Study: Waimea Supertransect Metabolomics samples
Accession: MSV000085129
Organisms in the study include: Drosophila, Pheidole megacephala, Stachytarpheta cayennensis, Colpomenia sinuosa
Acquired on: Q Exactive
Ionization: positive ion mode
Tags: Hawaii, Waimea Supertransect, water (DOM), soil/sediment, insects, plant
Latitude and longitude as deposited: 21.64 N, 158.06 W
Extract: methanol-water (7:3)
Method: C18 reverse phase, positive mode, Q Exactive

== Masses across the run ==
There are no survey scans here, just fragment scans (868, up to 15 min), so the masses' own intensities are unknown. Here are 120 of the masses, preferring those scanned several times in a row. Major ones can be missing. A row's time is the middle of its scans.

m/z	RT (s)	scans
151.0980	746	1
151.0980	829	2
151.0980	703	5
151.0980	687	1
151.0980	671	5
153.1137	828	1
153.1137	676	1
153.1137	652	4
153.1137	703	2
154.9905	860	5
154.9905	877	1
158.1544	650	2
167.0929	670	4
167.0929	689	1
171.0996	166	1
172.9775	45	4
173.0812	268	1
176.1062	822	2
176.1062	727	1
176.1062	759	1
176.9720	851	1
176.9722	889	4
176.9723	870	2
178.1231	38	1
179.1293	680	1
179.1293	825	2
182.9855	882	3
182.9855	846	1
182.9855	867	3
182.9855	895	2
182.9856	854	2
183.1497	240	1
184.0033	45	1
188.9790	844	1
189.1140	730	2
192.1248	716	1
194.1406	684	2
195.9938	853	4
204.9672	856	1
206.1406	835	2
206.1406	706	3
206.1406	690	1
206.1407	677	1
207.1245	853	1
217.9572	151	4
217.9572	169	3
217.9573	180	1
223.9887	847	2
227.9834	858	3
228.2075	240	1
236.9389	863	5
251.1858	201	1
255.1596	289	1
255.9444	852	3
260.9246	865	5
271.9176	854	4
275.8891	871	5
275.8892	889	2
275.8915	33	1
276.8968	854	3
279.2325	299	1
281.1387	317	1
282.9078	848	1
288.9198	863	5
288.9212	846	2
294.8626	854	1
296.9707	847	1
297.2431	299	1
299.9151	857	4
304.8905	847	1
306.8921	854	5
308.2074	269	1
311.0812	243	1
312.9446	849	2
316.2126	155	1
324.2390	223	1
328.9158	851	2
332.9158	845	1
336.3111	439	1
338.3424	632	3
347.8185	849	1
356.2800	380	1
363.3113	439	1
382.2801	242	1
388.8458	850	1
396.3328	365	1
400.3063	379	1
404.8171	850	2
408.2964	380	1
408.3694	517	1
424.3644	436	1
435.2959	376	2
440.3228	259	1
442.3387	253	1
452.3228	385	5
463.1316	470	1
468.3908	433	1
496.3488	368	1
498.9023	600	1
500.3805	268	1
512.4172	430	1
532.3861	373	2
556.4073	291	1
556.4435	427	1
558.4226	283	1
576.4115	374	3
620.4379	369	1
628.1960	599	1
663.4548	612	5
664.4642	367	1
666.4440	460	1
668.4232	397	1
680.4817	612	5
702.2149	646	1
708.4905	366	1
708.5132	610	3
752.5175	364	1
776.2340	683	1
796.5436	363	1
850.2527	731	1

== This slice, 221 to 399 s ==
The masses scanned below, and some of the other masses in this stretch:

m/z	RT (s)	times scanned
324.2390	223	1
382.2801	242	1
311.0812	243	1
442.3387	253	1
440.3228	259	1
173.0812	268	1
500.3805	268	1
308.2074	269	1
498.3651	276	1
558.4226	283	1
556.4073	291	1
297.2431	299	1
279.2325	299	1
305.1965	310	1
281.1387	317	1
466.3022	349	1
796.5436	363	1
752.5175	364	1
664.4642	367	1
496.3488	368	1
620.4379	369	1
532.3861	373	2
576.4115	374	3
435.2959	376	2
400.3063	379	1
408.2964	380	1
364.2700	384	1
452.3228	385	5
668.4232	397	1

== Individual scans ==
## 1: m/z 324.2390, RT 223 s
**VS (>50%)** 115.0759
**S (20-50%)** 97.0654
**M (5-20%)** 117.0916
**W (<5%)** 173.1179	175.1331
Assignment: C15H34NO6+; most likely C15H30O6 as [M+NH4]+. No structure assigned. Estimated probability 0.97.
Fragment ions:
97.0654: C6H9O+
115.0759: C6H11O2+
117.0916: C6H13O2+
173.1179: C9H17O3+

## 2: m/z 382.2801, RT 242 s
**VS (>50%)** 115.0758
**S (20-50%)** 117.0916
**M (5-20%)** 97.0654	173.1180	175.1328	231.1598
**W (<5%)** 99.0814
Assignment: C18H40NO7+; most likely C18H36O7 as [M+NH4]+. No structure assigned. Estimated probability 0.99. Class: Organooxygen compounds.
Possible structures for C18H36O7 [M+NH4]+ (probability):
CC(O)COC(C)COC(C)COC(C)COC(C)COCC1CO1 (in silico): 7%
CC(O)COC(C)COCC(C)OCC(C)OCC1COC(C)(C)O1: 4%
CC(=O)COCC(C)OCC(C)OCC(C)OCC(C)OCC(C)O (in silico): 3%
not listed: 86%
Fragment ions:
97.0654: C6H9O+
115.0758: C6H11O2+
117.0916: C6H13O2+
173.1180: C9H17O3+
175.1328: C9H19O3+

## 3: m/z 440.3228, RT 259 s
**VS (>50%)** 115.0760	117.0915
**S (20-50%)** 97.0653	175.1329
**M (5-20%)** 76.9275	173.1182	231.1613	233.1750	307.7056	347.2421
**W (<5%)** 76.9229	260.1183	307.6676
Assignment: C21H46NO8+; most likely C21H42O8 as [M+NH4]+. No structure assigned. Estimated probability 0.96.
Possible structures for C21H42O8 [M+NH4]+ (probability):
CC(O)COC(C)COC(C)COC(C)COC(C)COC(C)COCC1CO1 (in silico): 13%
not listed: 87%
Fragment ions:
97.0653: C6H9O+
115.0760: C6H11O2+
117.0915: C6H13O2+
173.1182: C9H17O3+
175.1329: C9H19O3+
233.1750: C12H25O4+

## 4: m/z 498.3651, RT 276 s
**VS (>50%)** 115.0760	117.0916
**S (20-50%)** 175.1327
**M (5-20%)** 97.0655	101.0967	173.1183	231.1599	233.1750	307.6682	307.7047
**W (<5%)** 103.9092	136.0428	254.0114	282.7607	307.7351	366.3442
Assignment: C24H52NO9+; most likely C24H48O9 as [M+NH4]+. No structure assigned. Estimated probability 0.90.
Fragment ions:
97.0655: C6H9O+
101.0967: C6H13O+
115.0760: C6H11O2+
117.0916: C6H13O2+
173.1183: C9H17O3+
231.1599: C12H23O4+
233.1750: C12H25O4+

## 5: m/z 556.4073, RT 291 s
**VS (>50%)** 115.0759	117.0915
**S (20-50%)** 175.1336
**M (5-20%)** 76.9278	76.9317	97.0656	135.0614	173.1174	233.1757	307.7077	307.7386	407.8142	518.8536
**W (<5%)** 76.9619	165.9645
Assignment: C27H58NO10+; most likely C27H54O10 as [M+NH4]+. No structure assigned. Estimated probability 0.93.
Fragment ions:
97.0656: C6H9O+
115.0759: C6H11O2+
117.0915: C6H13O2+
173.1174: C9H17O3+
175.1336: C9H19O3+
233.1757: C12H25O4+

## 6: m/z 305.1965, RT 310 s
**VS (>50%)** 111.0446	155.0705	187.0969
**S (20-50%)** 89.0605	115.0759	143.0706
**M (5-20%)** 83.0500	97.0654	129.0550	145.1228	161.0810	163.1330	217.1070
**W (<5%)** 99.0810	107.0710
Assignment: C15H29O6+; most likely C15H28O6 as [M+H]+. No structure assigned. Estimated probability 1.00. Class: Fatty Acyls.
Fragment ions:
83.0500: C5H7O+
89.0605: C4H9O2+
97.0654: C6H9O+
99.0810: C6H11O+
111.0446: C6H7O2+
115.0759: C6H11O2+
129.0550: C6H9O3+
143.0706: C7H11O3+
145.1228: C8H17O2+
155.0705: C8H11O3+
161.0810: C7H13O4+
163.1330: C8H19O3+
187.0969: C9H15O4+

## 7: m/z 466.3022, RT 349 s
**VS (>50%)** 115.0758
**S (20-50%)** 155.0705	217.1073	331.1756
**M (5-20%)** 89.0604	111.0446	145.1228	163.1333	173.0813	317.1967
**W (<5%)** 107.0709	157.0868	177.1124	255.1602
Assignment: C22H44NO9+; most likely C22H40O9 as [M+NH4]+. No structure assigned. Estimated probability 0.99.
Possible structures for C22H40O9 [M+NH4]+ (probability):
CCCCOCCOCCOC(=O)CCCCC(=O)OCCOCCOC(=O)CCC (in silico): 13%
not listed: 87%
Fragment ions:
89.0604: C4H9O2+
107.0709: C4H11O3+
111.0446: C6H7O2+
115.0758: C6H11O2+
145.1228: C8H17O2+
155.0705: C8H11O3+
157.0868: C8H13O3+
163.1333: C8H19O3+
173.0813: C8H13O4+
177.1124: C8H17O4+
217.1073: C10H17O5+
317.1967: C16H29O6+

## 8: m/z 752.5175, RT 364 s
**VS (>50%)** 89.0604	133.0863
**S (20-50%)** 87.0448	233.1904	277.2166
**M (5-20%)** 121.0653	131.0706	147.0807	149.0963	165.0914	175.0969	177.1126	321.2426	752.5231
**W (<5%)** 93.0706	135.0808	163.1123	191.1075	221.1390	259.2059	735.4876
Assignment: C38H74NO13+; most likely C38H70O13 as [M+NH4]+. No structure assigned. Estimated probability 0.95.
Possible structures for C38H70O13 [M+NH4]+ (probability):
CC(C)(C)CC(C)(C)c1ccc(OCCOCCOCCOCCOCCOCCOCCOCCOCCOCCOCCOCCO)cc1: 48%
CCCCCCCCc1ccc(OCCOCCOCCOCCOCCOCCOCCOCCOCCOCCOCCOCCO)cc1: 12%
not listed: 40%
Fragment ions:
87.0448: C4H7O2+
89.0604: C4H9O2+
121.0653: C8H9O+
131.0706: C6H11O3+
133.0863: C6H13O3+
135.0808: C9H11O+
147.0807: C10H11O+
149.0963: C10H13O+
165.0914: C10H13O2+
175.0969: C8H15O4+
177.1126: C8H17O4+
233.1904: C16H25O+
259.2059: C18H27O+
277.2166: C18H29O2+
752.5231: precursor

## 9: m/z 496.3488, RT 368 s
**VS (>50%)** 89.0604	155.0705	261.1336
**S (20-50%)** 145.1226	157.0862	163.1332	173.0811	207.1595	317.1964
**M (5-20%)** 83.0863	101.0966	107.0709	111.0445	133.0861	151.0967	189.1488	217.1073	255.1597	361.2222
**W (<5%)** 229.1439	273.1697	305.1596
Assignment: C24H50NO9+; most likely C24H46O9 as [M+NH4]+. No structure assigned. Estimated probability 1.00.
Possible structures for C24H46O9 [M+NH4]+ (probability):
CCCCOCCOCCOCCOC(=O)CCCCC(=O)OCCOCCOCCCC (in silico): 22%
not listed: 78%
Fragment ions:
83.0863: C6H11+
89.0604: C4H9O2+
101.0966: C6H13O+
107.0709: C4H11O3+
111.0445: C6H7O2+
133.0861: C6H13O3+
145.1226: C8H17O2+
151.0967: C6H15O4+
155.0705: C8H11O3+
157.0862: C8H13O3+
163.1332: C8H19O3+
173.0811: C8H13O4+
189.1488: C10H21O3+
207.1595: C10H23O4+
217.1073: C10H17O5+
229.1439: C12H21O4+
255.1597: C14H23O4+
261.1336: C12H21O6+

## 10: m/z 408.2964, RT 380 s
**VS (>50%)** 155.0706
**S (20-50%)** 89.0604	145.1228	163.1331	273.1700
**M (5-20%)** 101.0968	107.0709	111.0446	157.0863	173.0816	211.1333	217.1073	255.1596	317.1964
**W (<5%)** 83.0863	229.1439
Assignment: C20H42NO7+; most likely C20H38O7 as [M+NH4]+. No structure assigned. Estimated probability 0.99.
Possible structures for C20H38O7 [M+NH4]+ (probability):
CCCCOCCOCCOC(=O)CCCCC(=O)OCCOCCCC (in silico): 20%
not listed: 80%
Fragment ions:
89.0604: C4H9O2+
101.0968: C6H13O+
107.0709: C4H11O3+
111.0446: C6H7O2+
145.1228: C8H17O2+
155.0706: C8H11O3+
157.0863: C8H13O3+
163.1331: C8H19O3+
173.0816: C8H13O4+
211.1333: C12H19O3+
217.1073: C10H17O5+

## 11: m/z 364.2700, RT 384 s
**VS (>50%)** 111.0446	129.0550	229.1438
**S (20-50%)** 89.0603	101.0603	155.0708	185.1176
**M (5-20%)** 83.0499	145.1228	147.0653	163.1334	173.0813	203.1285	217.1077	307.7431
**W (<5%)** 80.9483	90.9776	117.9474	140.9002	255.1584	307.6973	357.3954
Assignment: C18H38NO6+; most likely C18H34O6 as [M+NH4]+. No structure assigned. Estimated probability 0.99.
Possible structures for C18H34O6 [M+NH4]+ (probability):
6-O-[2-(2-butoxyethoxy)ethyl] 1-O-butyl hexanedioate, CCCCOCCOCCOC(=O)CCCCC(=O)OCCCC: 45%
not listed: 55%
Fragment ions:
83.0499: C5H7O+
89.0603: C4H9O2+
101.0603: C5H9O2+
111.0446: C6H7O2+
129.0550: C6H9O3+
145.1228: C8H17O2+
147.0653: C6H11O4+
155.0708: C8H11O3+
163.1334: C8H19O3+
173.0813: C8H13O4+
185.1176: C10H17O3+
203.1285: C10H19O4+

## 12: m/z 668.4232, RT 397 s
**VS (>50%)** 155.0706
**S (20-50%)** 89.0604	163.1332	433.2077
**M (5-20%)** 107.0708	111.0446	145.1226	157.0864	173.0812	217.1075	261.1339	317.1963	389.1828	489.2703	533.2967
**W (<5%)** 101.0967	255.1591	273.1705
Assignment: C32H62NO13+; most likely C32H58O13 as [M+NH4]+. No structure assigned. Estimated probability 0.98.
Possible structures for C32H58O13 [M+NH4]+ (probability):
CCCCOCCOCCOC(=O)CCCCC(=O)OCCOCCOC(=O)CCCCC(=O)OCCOCCOCCCC (in silico): 20%
not listed: 80%
Fragment ions:
89.0604: C4H9O2+
107.0708: C4H11O3+
111.0446: C6H7O2+
145.1226: C8H17O2+
155.0706: C8H11O3+
157.0864: C8H13O3+
163.1332: C8H19O3+
173.0812: C8H13O4+
217.1075: C10H17O5+
261.1339: C12H21O6+
317.1963: C16H29O6+

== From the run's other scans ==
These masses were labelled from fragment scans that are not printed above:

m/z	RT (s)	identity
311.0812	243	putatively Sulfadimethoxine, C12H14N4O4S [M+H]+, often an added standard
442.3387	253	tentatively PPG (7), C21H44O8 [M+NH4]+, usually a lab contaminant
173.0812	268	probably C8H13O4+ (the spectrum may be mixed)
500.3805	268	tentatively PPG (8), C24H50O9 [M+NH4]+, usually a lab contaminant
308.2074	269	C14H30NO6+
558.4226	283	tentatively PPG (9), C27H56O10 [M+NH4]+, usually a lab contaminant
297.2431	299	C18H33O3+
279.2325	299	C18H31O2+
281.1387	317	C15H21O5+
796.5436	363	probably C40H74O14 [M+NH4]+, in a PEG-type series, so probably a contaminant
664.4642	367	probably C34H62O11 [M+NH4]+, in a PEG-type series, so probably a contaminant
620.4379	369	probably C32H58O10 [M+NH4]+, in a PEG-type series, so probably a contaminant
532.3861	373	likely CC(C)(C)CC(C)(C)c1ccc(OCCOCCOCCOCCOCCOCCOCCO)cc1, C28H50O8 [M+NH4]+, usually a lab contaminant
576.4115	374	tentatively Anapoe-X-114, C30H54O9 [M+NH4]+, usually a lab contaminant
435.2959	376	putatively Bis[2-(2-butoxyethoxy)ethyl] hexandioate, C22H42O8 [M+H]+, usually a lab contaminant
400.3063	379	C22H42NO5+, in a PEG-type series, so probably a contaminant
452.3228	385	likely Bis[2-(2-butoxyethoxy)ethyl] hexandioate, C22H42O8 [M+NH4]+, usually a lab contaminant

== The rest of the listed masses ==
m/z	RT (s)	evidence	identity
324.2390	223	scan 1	probably C15H30O6 [M+NH4]+
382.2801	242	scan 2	probably C18H36O7 [M+NH4]+
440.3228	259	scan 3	probably C21H42O8 [M+NH4]+
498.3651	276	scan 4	probably C24H48O9 [M+NH4]+
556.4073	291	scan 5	probably C27H54O10 [M+NH4]+
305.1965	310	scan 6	probably C15H28O6 [M+H]+
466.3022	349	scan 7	probably C22H40O9 [M+NH4]+
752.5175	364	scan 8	probably C38H70O13 [M+NH4]+, in a PEG-type series, so probably a contaminant
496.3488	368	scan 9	probably C24H46O9 [M+NH4]+
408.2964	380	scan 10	probably C20H38O7 [M+NH4]+
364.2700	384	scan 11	probably C18H34O6 [M+NH4]+
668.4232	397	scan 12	probably C32H58O13 [M+NH4]+